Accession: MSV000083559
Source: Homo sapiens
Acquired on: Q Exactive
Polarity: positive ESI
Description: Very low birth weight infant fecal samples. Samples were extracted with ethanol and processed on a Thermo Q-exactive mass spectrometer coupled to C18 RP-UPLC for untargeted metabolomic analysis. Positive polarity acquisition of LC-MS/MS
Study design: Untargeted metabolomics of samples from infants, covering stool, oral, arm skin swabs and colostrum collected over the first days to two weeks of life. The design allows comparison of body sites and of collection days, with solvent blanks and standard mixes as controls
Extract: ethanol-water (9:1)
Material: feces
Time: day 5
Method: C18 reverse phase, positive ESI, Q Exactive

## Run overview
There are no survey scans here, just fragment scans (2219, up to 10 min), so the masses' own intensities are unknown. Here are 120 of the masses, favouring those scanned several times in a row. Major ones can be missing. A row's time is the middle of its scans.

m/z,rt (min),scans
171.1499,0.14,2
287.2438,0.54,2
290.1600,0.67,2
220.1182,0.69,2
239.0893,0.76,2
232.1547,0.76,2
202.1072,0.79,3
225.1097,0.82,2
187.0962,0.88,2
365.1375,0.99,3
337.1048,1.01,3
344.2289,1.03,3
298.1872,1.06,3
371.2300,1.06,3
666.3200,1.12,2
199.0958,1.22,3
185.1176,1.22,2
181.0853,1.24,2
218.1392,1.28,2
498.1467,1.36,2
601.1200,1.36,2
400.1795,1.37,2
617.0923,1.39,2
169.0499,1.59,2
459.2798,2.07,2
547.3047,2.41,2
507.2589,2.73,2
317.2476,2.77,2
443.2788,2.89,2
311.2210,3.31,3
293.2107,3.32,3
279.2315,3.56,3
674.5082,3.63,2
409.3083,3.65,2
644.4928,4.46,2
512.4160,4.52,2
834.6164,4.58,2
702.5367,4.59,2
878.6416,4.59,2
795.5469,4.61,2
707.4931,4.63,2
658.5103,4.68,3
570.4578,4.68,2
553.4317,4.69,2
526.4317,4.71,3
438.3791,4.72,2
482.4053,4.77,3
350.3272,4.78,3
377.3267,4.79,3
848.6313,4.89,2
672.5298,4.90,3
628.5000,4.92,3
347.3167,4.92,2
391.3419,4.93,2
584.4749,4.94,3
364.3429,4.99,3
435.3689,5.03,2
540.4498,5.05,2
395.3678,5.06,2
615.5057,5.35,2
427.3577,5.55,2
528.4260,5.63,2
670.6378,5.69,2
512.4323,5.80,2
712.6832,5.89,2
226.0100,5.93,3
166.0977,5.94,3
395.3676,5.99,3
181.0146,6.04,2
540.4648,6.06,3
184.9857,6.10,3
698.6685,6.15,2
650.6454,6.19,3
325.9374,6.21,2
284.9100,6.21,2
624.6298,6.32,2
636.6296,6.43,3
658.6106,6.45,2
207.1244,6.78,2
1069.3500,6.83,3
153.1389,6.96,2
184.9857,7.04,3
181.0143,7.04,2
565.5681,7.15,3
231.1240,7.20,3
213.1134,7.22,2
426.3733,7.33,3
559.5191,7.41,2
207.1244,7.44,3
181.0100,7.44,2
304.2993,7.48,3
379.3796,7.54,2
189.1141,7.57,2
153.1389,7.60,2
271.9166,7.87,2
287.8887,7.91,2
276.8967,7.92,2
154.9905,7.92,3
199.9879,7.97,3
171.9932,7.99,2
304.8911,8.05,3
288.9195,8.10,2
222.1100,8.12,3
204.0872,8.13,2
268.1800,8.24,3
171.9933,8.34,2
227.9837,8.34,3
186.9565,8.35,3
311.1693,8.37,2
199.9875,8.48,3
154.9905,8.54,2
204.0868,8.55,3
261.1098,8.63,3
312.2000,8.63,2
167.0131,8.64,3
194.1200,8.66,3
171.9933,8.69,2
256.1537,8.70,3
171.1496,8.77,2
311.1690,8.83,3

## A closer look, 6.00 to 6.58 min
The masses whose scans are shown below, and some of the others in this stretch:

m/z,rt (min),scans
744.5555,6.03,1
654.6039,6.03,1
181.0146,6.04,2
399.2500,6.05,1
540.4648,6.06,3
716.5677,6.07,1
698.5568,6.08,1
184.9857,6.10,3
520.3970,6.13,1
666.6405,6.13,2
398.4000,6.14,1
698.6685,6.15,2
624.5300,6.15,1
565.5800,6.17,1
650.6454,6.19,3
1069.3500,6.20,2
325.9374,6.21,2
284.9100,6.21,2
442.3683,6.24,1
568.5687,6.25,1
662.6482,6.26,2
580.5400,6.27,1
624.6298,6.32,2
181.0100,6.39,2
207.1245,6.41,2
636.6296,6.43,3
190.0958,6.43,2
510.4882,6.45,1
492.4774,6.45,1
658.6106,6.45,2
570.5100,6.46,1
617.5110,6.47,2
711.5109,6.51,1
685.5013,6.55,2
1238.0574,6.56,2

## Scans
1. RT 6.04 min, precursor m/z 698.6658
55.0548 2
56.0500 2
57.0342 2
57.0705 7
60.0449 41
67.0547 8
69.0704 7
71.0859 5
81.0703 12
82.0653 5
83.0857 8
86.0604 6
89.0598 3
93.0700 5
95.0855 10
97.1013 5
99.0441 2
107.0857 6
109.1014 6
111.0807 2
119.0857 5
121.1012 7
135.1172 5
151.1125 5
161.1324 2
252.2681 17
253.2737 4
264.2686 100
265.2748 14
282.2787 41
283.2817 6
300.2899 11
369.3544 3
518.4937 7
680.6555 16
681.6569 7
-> The ion is C43H88NO5+. Likely class: Sphingolipids.

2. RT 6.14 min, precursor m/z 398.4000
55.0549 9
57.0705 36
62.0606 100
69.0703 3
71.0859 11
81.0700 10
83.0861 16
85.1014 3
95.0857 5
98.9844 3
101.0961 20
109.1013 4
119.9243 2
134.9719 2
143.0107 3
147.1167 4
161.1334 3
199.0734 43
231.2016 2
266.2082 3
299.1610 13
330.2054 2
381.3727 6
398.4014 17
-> Assigned product ions: 101.0961 C6H13O+, 83.0861 C6H11+, 62.0606 C2H8NO+, 57.0705 C4H9+. Fragments are those of a N-acylethanolamine. Mass fits NAE 23:0, C25H51NO2, as [M+H]+. The spectrum gives chain length, not branching or attachment site.

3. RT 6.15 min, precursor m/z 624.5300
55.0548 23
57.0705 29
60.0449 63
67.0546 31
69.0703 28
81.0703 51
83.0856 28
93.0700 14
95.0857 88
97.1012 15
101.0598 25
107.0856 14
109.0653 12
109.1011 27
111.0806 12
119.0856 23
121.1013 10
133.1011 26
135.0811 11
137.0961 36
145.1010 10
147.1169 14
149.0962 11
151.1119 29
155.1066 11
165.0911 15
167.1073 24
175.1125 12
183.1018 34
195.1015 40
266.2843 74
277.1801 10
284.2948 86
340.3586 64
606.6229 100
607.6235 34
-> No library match. No confident formula. Low-mass fragments fit 95.0857 C7H11+, 81.0703 C6H9+, 67.0546 C5H7+, 60.0449 C2H6NO+, 57.0705 C4H9+.

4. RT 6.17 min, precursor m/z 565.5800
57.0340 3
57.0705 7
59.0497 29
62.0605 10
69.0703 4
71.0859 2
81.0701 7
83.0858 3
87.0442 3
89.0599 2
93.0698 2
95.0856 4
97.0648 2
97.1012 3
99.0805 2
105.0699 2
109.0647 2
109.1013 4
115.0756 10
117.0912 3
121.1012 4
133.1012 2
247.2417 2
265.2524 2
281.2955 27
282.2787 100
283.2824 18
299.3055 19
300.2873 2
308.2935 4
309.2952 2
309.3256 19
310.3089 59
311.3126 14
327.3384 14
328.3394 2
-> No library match. No confident formula. Low-mass fragments fit 81.0701 C6H9+, 62.0605 C2H8NO+, 59.0497 C3H7O+, 57.0705 C4H9+.

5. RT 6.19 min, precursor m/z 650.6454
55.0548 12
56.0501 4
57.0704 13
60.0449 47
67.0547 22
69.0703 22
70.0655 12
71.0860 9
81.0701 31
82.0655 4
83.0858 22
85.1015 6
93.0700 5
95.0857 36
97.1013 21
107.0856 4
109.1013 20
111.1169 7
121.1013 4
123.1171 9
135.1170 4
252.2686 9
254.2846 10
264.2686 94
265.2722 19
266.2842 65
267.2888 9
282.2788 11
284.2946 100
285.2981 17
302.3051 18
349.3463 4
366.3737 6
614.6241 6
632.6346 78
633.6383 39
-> Fragment formulas: 632.6346 C42H82NO2+, 284.2946 C18H38NO+, 264.2686 C18H34N+. Cer 18:1;O2/24:0, C42H83NO3, [M+H]+; ceramide by its class-specific fragments.

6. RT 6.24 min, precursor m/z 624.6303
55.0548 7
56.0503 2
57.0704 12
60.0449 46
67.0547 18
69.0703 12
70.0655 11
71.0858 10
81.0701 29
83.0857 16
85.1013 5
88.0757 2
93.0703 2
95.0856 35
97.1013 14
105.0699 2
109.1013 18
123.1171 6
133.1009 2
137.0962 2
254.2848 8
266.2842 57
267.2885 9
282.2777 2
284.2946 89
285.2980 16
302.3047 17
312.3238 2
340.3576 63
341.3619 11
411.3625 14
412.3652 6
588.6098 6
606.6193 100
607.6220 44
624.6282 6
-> Assigned product ions: 606.6193 C40H80NO2+, 340.3576 C22H46NO+, 284.2946 C18H38NO+, 266.2842 C18H36N+, 109.1013 C8H13+, 95.0856 C7H11+. C40H81NO3, [M+H]+: Cer 40:0;O2 or an isomer (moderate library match). Only the total of carbons and double bonds is known. Class: ceramide.

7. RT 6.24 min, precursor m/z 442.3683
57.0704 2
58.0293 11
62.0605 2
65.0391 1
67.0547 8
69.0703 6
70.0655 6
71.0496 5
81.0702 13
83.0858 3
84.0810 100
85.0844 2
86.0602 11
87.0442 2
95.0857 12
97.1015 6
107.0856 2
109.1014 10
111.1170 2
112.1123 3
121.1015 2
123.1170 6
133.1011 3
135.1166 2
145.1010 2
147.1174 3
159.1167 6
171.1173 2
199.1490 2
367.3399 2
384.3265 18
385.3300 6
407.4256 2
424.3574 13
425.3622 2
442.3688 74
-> Fragment formulas: 424.3574 C29H46NO+, 384.3265 C26H42NO+, 84.0810 C5H10N+, 81.0702 C6H9+. C29H48NO2+; most likely C29H47NO2 as [M+H]+. No structure assigned.
Possible structures for C29H47NO2 [M+H]+ (probability): 0.15 COC1CCC2(C)C(CCC3C4CCC5(CC(C)=C4CC32)OC2CC(C)CNC2C5C)C1 | 0.10 CC(CC1CCCCN(C)C1=O)C1CCC2C3CC=C4CC(O)CCC4(C)C3CCC12C | 0.06 CCN1CCCC(CC(C)C2CCC3C4CC=C5CC(O)CCC5(C)C4CCC23C)C1=O | 0.04 CC1=C2CC3C(CCC4CC(C)CCC43C)C2CCC2(C1)OC1CC(C)CN(O)C1C2C | 0.03 CC(=O)OC1CCC2(C)C(=CCC3C2CCC2(C)C(C(C)C4CCC(C)CN4)CCC32)C1 (in silico) | 0.62 something else

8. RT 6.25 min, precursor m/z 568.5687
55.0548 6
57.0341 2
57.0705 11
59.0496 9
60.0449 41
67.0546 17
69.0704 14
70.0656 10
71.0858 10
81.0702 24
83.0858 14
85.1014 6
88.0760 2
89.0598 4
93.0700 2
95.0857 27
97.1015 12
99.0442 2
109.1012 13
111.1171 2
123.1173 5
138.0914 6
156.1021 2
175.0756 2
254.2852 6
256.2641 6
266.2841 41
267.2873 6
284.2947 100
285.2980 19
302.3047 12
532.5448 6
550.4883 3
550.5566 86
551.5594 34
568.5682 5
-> Peaks explained: 550.5566 C36H72NO2+, 284.2947 C18H38NO+, 266.2841 C18H36N+. Level 3: C36H73NO3 | [M+H]+ | Cer 36:0;O2 or isomer. Class: ceramide.

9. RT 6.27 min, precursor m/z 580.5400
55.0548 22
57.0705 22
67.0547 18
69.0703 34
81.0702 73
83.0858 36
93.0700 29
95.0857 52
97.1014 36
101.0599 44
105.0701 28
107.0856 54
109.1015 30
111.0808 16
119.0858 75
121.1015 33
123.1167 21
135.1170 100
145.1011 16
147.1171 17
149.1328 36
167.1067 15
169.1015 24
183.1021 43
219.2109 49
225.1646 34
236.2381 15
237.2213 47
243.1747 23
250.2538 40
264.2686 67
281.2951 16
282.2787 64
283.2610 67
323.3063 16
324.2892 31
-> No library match. No confident formula. Low-mass fragments fit 135.1170 C10H15+, 119.0858 C9H11+, 107.0856 C8H11+, 95.0857 C7H11+, 81.0702 C6H9+.

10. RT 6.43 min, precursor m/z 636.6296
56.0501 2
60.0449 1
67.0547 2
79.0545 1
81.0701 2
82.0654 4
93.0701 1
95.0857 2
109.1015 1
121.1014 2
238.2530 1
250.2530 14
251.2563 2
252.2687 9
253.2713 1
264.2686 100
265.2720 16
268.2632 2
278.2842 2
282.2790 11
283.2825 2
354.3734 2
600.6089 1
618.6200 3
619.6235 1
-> Assigned ions: 264.2686 C18H34N+, 250.2530 C17H32N+. Cer 18:1;O2/23:0, C41H81NO3, [M+H]+; ceramide by its class-specific fragments. Double-bond positions are not determined.

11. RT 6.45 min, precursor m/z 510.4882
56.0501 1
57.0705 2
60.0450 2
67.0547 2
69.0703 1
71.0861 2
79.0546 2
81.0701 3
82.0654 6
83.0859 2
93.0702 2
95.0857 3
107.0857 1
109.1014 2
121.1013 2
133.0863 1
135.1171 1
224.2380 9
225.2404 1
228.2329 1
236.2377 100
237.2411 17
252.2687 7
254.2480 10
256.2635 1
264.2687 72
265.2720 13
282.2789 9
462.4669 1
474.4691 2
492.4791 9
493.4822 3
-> Fragment formulas: 264.2687 C18H34N+, 236.2377 C16H30N+. Fragments are those of a ceramide. Mass fits Cer 32:1;O2, C32H63NO3, as [M+H]+. Sum composition; the individual chains are not resolved.

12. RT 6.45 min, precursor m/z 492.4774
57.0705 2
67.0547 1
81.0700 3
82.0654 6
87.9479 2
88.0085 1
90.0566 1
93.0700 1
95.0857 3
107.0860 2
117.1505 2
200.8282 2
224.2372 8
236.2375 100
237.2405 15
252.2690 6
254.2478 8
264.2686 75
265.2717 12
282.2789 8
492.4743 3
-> Elutes with scan 11, and together they fit one molecule, C32H63NO3, as [M+H]+ there and [M+H-H2O]+ here. Fragment formulas: 264.2686 C18H34N+, 236.2375 C16H30N+, 224.2372 C15H30N+. Cer 32:1;O2, C32H63NO3, [M+H-H2O]+; ceramide by its class-specific fragments.

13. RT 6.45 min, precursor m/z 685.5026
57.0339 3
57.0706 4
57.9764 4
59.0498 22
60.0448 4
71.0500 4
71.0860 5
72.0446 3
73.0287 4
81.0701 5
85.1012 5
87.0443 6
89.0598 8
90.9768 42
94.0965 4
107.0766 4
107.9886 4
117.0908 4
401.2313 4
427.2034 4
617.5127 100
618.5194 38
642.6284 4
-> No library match. No confident formula. Low-mass fragments fit 89.0598 C4H9O2+, 87.0443 C4H7O2+, 71.0860 C5H11+, 59.0498 C3H7O+.

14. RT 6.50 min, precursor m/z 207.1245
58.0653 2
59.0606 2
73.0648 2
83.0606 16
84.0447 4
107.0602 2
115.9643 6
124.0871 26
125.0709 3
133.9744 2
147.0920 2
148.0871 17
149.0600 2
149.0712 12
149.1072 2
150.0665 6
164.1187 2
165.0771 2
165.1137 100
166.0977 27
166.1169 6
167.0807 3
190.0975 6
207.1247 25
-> Fragments: 166.0977 C8H12N3O+, 165.1137 C8H13N4+, 149.0712 C8H9N2O+, 148.0871 C8H10N3+, 124.0871 C6H10N3+, 83.0606 C4H7N2+. The ion is C10H15N4O+.

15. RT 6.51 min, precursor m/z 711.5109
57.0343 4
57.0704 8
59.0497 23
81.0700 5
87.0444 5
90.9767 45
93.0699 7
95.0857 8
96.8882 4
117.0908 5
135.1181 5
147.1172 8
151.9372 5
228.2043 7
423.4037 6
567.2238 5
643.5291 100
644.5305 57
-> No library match. No confident formula. Low-mass fragments fit 147.1172 C11H15+, 95.0857 C7H11+, 93.0699 C7H9+, 59.0497 C3H7O+, 57.0704 C4H9+.

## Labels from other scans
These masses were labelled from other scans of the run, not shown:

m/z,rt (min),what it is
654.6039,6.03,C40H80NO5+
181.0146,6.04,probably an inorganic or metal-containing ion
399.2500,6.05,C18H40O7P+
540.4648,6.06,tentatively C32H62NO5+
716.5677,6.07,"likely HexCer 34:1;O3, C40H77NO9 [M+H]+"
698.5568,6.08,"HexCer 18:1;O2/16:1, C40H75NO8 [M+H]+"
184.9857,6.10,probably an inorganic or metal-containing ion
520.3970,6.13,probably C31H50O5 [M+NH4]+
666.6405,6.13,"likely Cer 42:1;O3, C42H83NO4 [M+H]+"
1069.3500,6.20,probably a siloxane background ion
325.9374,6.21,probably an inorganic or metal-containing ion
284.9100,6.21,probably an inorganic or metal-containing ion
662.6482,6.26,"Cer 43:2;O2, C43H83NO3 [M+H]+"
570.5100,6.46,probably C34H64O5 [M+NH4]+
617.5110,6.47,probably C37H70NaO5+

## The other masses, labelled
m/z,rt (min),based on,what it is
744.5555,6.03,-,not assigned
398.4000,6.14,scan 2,"NAE 23:0, C25H51NO2 [M+H]+"
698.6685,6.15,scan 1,C43H88NO5+
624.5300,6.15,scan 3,not assigned
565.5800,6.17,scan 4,not assigned
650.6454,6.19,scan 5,"Cer 18:1;O2/24:0, C42H83NO3 [M+H]+"
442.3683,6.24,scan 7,probably C29H47NO2 [M+H]+
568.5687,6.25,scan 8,"tentatively Cer 36:0;O2 or an isomer, C36H73NO3 [M+H]+"
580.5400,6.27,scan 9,not assigned
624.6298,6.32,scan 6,"tentatively Cer 40:0;O2 or an isomer, C40H81NO3 [M+H]+"
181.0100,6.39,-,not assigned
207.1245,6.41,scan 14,C10H15N4O+
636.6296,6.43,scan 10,"Cer 18:1;O2/23:0, C41H81NO3 [M+H]+"
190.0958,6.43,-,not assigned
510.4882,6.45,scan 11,"Cer 32:1;O2, C32H63NO3 [M+H]+"
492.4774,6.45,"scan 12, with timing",probably [M+H-H2O]+ of the molecule that gives 510.4882 (Cer 32:1;O2)
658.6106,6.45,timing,probably [M+Na]+ of the molecule that gives 636.6296 (Cer 18:1;O2/23:0)
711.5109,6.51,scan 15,not assigned
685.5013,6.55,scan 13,not assigned
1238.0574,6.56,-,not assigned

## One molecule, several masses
- At 6.43 min, 2 masses probably come from one molecule, Cer 18:1;O2/23:0 (C41H81NO3): 636.6296 [M+H]+ and 658.6106 [M+Na]+.
- At 6.45 min, 2 masses probably come from one molecule, Cer 32:1;O2 (C32H63NO3): 510.4882 [M+H]+ and 492.4774 [M+H-H2O]+.